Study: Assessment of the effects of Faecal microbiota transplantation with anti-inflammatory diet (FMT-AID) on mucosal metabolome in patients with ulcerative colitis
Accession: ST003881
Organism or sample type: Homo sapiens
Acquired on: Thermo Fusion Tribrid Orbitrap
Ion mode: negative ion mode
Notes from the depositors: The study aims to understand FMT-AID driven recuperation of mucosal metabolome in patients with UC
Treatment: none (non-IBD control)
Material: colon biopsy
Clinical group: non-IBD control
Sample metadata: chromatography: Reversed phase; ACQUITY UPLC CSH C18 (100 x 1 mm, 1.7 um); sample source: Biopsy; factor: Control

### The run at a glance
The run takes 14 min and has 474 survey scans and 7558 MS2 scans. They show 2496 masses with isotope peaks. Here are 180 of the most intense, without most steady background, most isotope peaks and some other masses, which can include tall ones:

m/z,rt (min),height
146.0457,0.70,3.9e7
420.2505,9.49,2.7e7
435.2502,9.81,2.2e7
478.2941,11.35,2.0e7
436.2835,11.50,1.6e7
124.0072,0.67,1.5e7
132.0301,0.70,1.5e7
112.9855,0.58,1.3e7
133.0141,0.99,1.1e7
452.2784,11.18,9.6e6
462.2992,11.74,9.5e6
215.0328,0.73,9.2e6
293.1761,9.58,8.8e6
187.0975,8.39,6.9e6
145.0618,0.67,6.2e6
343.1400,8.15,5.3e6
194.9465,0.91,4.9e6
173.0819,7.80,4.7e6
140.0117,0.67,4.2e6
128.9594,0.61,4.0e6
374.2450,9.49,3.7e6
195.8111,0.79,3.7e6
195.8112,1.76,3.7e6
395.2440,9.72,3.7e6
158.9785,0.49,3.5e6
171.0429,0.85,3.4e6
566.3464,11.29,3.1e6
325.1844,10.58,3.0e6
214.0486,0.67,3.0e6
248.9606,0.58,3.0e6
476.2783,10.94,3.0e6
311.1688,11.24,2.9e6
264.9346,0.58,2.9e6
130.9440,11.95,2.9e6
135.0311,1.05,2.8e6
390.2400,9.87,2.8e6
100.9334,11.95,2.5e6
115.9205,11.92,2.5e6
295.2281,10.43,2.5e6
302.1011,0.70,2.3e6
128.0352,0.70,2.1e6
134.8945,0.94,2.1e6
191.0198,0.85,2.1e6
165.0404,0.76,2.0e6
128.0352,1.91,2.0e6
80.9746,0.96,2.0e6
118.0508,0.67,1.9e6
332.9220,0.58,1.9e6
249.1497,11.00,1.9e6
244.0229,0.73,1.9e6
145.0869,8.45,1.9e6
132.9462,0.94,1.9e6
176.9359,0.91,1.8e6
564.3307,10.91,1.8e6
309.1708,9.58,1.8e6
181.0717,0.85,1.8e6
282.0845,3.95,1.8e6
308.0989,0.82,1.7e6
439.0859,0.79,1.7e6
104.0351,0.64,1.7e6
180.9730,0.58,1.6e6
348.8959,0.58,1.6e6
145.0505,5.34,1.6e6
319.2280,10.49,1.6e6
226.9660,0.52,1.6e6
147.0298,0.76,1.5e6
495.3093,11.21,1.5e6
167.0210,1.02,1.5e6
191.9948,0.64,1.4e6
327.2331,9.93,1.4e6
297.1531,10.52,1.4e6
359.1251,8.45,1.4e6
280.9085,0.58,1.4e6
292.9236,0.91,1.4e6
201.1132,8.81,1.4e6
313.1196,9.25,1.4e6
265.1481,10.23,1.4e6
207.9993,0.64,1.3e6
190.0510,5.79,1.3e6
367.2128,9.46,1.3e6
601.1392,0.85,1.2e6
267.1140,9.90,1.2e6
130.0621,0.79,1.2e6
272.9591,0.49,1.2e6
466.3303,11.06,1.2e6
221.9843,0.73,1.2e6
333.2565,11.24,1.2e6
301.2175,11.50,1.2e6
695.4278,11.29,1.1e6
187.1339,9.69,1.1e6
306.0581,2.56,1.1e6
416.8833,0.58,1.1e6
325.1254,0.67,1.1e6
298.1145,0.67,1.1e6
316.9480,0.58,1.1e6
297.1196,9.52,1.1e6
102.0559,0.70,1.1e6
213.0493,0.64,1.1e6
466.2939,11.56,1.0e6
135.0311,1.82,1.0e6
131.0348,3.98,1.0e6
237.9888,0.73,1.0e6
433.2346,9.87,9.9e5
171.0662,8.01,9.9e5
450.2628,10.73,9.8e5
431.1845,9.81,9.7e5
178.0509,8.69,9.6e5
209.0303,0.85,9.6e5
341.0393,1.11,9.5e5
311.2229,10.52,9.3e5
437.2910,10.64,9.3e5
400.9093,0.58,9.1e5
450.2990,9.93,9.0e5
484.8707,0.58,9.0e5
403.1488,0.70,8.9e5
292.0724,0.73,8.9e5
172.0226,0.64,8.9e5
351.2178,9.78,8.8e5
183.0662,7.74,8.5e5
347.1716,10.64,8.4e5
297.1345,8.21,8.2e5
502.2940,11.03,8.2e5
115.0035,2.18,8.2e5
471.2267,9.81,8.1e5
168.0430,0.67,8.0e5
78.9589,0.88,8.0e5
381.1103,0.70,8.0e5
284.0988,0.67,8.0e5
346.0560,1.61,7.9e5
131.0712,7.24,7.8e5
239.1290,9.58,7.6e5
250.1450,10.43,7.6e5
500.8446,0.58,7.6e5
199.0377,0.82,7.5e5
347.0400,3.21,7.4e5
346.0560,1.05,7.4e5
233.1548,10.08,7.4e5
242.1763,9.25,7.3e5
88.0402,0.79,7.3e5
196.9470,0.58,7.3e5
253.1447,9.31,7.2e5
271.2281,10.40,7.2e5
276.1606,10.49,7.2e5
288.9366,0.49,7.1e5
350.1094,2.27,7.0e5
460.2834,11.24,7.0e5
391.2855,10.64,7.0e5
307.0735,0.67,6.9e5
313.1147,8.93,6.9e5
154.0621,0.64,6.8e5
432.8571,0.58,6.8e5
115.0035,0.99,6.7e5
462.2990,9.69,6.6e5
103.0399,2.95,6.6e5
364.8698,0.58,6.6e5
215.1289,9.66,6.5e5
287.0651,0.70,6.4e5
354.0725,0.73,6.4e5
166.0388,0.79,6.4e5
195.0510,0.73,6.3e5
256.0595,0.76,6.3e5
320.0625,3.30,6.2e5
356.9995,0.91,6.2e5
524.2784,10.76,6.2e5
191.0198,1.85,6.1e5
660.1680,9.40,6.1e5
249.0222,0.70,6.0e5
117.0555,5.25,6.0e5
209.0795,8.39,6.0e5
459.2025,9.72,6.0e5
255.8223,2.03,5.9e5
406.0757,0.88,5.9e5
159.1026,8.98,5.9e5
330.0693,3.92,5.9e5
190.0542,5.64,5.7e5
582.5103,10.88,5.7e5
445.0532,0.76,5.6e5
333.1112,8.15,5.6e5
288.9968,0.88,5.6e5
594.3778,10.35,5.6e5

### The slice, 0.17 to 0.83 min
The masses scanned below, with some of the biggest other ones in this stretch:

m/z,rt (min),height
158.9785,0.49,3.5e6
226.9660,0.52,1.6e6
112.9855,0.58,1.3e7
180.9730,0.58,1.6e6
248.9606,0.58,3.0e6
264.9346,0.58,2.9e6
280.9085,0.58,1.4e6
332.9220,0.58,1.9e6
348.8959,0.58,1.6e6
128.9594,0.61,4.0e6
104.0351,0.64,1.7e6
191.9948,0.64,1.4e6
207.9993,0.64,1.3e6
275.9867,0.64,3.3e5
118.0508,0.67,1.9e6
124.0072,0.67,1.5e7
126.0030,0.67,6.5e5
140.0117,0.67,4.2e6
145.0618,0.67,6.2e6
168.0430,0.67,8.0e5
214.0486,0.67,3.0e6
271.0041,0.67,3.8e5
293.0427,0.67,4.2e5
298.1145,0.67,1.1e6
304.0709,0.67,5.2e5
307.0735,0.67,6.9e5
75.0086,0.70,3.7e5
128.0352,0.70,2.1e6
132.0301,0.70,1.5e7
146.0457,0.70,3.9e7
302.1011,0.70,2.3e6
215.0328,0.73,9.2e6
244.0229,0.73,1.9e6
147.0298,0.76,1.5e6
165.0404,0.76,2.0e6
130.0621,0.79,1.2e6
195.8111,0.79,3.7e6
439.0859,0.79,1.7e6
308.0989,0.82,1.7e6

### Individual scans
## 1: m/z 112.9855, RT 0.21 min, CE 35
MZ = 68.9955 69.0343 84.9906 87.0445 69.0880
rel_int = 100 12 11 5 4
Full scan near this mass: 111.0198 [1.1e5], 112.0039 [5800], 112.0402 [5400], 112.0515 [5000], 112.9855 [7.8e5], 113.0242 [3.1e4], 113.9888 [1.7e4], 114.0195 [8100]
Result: Fragment formulas: 84.9906 CF3O-, 68.9955 CF3-. Likely Trifluoroacetic acid, O=C(O)C(F)(F)F (C2HF3O2, [M-H]-). (p = 0.81).
Chance of each structure for C2HF3O2 [M-H]-: Trifluoroacetic acid, O=C(O)C(F)(F)F, p=0.81 | not listed, p=0.19

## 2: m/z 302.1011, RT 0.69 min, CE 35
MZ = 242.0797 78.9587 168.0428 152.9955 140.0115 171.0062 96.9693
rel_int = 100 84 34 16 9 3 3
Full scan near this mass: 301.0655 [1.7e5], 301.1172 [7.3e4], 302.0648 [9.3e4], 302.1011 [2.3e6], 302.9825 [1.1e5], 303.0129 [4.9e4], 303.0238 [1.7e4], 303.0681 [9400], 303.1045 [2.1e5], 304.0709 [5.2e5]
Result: Fragments: 242.0797 C7H17NO6P-, 78.9587 O3P-. The ion is C9H21NO8P-. (p = 1.00).
Chance of each structure: Glycero-3-phosphocholine, C[N+](C)(C)CCOP(=O)([O-])OCC(O)CO as [M+HCOO]-, p=0.28 | CN(C)CCOP(=O)(O)OCC(O)CO as [M+CH3COO]-, p=0.09 | beta-glycerylphosphocholine, C[N+](C)(C)CCOP(=O)([O-])OC(CO)CO as [M+HCOO]-, p=0.05 | not listed, p=0.58

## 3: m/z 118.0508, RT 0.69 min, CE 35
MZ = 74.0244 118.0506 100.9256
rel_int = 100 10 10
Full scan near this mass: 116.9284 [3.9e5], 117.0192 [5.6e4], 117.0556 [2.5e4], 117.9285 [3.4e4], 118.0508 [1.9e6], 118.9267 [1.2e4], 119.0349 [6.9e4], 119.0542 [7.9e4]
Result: Ion C4H8NO3-, likely [M-H]- of C4H9NO3; structure open. (p = 0.78).
Chance of each structure for C4H9NO3 [M-H]-: threonine, CC(O)C(N)C(=O)O, p=0.30 | not listed, p=0.70

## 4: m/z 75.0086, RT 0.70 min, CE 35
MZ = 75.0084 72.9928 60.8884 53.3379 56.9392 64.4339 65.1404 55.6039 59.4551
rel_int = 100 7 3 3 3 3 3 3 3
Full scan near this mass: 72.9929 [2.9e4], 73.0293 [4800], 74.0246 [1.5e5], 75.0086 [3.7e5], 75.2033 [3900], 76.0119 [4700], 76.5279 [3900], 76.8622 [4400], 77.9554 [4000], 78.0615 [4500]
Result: Ion formula probably C2H3O3-.

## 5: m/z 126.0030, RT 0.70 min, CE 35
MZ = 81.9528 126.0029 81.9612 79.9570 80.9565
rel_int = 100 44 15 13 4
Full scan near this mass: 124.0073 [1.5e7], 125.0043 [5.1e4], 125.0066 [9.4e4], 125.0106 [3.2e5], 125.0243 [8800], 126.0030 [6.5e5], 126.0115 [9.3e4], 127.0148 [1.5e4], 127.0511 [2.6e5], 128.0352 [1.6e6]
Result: Likely inorganic or metal-containing ion. (p = 0.80)

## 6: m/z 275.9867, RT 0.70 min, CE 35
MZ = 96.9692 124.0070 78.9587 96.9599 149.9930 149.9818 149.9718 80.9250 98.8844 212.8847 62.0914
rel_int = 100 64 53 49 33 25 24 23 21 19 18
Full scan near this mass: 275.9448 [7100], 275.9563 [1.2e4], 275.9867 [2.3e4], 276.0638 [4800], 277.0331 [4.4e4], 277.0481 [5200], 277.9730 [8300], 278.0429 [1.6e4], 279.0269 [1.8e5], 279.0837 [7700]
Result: Likely inorganic or metal-containing ion. (p = 0.65) The spectrum may be mixed.

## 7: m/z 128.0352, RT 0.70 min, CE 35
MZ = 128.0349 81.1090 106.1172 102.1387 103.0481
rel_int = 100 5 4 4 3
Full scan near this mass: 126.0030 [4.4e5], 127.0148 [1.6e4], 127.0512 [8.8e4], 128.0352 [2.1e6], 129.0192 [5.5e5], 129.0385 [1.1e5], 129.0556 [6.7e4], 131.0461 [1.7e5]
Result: Ion formula probably C5H6NO3-. Possibly formed in the source.

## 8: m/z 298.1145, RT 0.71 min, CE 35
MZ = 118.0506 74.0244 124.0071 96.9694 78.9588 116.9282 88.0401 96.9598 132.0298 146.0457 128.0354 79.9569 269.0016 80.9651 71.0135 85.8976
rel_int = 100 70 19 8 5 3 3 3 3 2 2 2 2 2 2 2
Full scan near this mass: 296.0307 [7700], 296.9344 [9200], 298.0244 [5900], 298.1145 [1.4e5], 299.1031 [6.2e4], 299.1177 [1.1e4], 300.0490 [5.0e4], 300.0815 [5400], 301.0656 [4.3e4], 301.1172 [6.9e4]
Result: Ion C10H20NO9-, likely [M+HCOO]- of C9H19NO7; structure open. (p = 0.71).
Chance of each structure for C9H19NO7 [M+HCOO]-: CC(O)C(N)C(=O)OCC(O)C(O)C(O)CO (in silico), p=0.16 | not listed, p=0.84

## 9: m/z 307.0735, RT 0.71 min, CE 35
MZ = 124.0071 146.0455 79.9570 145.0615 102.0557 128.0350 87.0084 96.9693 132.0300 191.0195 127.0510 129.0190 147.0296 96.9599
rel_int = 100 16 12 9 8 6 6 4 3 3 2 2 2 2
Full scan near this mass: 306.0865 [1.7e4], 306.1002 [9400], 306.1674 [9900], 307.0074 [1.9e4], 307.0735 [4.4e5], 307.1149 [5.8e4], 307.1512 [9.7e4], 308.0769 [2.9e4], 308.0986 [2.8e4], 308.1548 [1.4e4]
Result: No confident match or formula.

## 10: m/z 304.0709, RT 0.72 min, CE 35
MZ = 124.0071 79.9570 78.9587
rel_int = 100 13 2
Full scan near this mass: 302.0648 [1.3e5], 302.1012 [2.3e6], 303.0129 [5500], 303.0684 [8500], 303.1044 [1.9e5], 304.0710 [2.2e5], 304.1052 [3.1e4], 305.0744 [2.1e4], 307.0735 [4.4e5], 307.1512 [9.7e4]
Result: The ion is C8H18NO9S-. This ion alone may not settle the call. (p = 0.91)

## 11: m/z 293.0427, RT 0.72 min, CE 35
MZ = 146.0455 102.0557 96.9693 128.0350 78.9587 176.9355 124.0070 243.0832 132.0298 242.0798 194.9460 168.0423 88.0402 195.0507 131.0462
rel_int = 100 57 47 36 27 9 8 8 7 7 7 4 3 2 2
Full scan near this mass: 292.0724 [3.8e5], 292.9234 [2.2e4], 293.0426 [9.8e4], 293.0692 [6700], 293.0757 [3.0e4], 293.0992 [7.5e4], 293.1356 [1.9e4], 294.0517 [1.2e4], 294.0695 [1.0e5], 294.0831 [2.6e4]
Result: No confident match or formula. The spectrum may be mixed.

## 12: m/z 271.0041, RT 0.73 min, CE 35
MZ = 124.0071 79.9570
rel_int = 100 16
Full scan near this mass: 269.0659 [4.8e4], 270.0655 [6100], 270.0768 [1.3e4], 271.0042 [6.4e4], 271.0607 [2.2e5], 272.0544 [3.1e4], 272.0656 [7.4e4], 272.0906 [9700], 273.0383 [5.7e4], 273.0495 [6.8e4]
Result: Ion formula probably C4H12N2NaO6S2-. This ion alone may not settle the call. (p = 0.81) The spectrum may be mixed.

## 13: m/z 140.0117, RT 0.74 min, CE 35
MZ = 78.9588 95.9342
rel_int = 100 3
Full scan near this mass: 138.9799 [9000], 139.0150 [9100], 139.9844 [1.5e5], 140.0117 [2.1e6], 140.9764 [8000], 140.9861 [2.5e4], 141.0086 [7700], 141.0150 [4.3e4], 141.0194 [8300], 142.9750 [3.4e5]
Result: The ion is C2H7NO4P-. Possibly formed in the source. (p = 0.99)

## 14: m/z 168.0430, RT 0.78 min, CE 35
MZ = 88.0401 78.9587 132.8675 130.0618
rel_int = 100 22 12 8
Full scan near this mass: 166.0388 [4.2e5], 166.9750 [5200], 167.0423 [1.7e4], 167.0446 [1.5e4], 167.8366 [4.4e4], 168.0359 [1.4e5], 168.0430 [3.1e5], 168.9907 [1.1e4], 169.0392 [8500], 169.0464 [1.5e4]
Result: Elutes with scan 2, which has this ion among its fragments, so it may be a piece broken off in the ion source. Going by this scan only: The ion is C4H11NO4P-. This ion alone may not settle the call.

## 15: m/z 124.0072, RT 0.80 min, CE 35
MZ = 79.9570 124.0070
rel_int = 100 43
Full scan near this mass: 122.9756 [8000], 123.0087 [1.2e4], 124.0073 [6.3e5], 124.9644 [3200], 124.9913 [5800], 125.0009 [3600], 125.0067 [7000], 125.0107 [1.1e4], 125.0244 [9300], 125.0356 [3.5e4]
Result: [M-H]- of C2H7NO3S: Taurine, NCCS(=O)(=O)O. (p = 0.97).
Chance of each structure for C2H7NO3S [M-H]-: Taurine, NCCS(=O)(=O)O, p=0.97 | not listed, p=0.03

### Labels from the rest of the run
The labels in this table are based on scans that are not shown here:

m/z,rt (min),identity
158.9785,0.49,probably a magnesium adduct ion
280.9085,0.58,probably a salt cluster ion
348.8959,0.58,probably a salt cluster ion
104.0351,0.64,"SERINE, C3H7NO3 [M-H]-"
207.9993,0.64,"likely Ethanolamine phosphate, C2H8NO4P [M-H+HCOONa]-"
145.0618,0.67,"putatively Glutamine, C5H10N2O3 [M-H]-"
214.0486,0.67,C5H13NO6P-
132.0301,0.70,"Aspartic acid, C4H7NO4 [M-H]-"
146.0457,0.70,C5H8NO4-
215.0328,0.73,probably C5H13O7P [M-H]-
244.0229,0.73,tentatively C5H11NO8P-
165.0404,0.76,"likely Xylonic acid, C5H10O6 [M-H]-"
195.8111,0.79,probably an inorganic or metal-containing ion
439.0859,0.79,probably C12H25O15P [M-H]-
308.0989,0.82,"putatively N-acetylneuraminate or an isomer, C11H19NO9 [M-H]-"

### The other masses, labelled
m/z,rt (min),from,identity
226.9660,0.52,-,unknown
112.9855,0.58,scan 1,"likely Trifluoroacetic acid, C2HF3O2 [M-H]-, usually a lab contaminant"
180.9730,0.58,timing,"probably [M-H+HCOONa]- of the molecule that gives 112.9855 (likely Trifluoroacetic acid), usually a lab contaminant"
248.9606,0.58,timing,"probably [2M+Na-2H]- of the molecule that gives 112.9855 (likely Trifluoroacetic acid), usually a lab contaminant"
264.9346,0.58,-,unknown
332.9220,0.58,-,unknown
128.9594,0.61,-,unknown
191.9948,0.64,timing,probably [M-H+HCOONa]- of the molecule that gives 124.0072 (Taurine)
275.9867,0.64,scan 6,probably an inorganic or metal-containing ion
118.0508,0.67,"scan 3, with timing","C4H8NO3-, probably an in-source fragment of the molecule that gives 298.1145 (C9H19NO7)"
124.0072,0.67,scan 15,"Taurine, C2H7NO3S [M-H]-"
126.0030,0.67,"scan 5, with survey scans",probably an isotope peak of 124.0072
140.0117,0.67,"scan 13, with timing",probably [M-H]- of the molecule that gives 207.9993 (likely Ethanolamine phosphate)
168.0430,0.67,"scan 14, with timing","C4H11NO4P-, probably an in-source fragment of the molecule that gives 302.1011 (C9H21NO8P-)"
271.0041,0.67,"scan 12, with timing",probably [2M+Na-2H]- of the molecule that gives 124.0072 (Taurine)
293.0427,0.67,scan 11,unknown
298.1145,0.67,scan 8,probably C9H19NO7 [M+HCOO]-
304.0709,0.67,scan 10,probably C8H18NO9S-
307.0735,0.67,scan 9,unknown
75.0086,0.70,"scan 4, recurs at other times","tentatively C2H3O3- (perhaps background, or a peak's tail)"
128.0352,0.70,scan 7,tentatively C5H6NO3-
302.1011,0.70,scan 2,C9H21NO8P-
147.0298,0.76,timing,probably [M-H-H2O]- of the molecule that gives 165.0404 (likely Xylonic acid)
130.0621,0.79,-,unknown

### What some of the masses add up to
- At 0.58 min, 3 masses probably come from one molecule, likely Trifluoroacetic acid (C2HF3O2), usually a lab contaminant: 112.9855 [M-H]-, 180.9730 [M-H+HCOONa]- and 248.9606 [2M+Na-2H]-.
- At 0.64 min, 2 masses probably come from one molecule, likely Ethanolamine phosphate (C2H8NO4P): 207.9993 [M-H+HCOONa]- and 140.0117 [M-H]-.
- At 0.67 min, 3 masses probably come from one molecule, Taurine (C2H7NO3S): 124.0072 [M-H]-, 191.9948 [M-H+HCOONa]- and 271.0041 [2M+Na-2H]-.
- At 0.67 min, 2 masses probably come from one molecule, C9H19NO7: 298.1145 [M+HCOO]- and 118.0508 fragment.
- At 0.76 min, 2 masses probably come from one molecule, likely Xylonic acid (C5H10O6): 165.0404 [M-H]- and 147.0298 [M-H-H2O]-.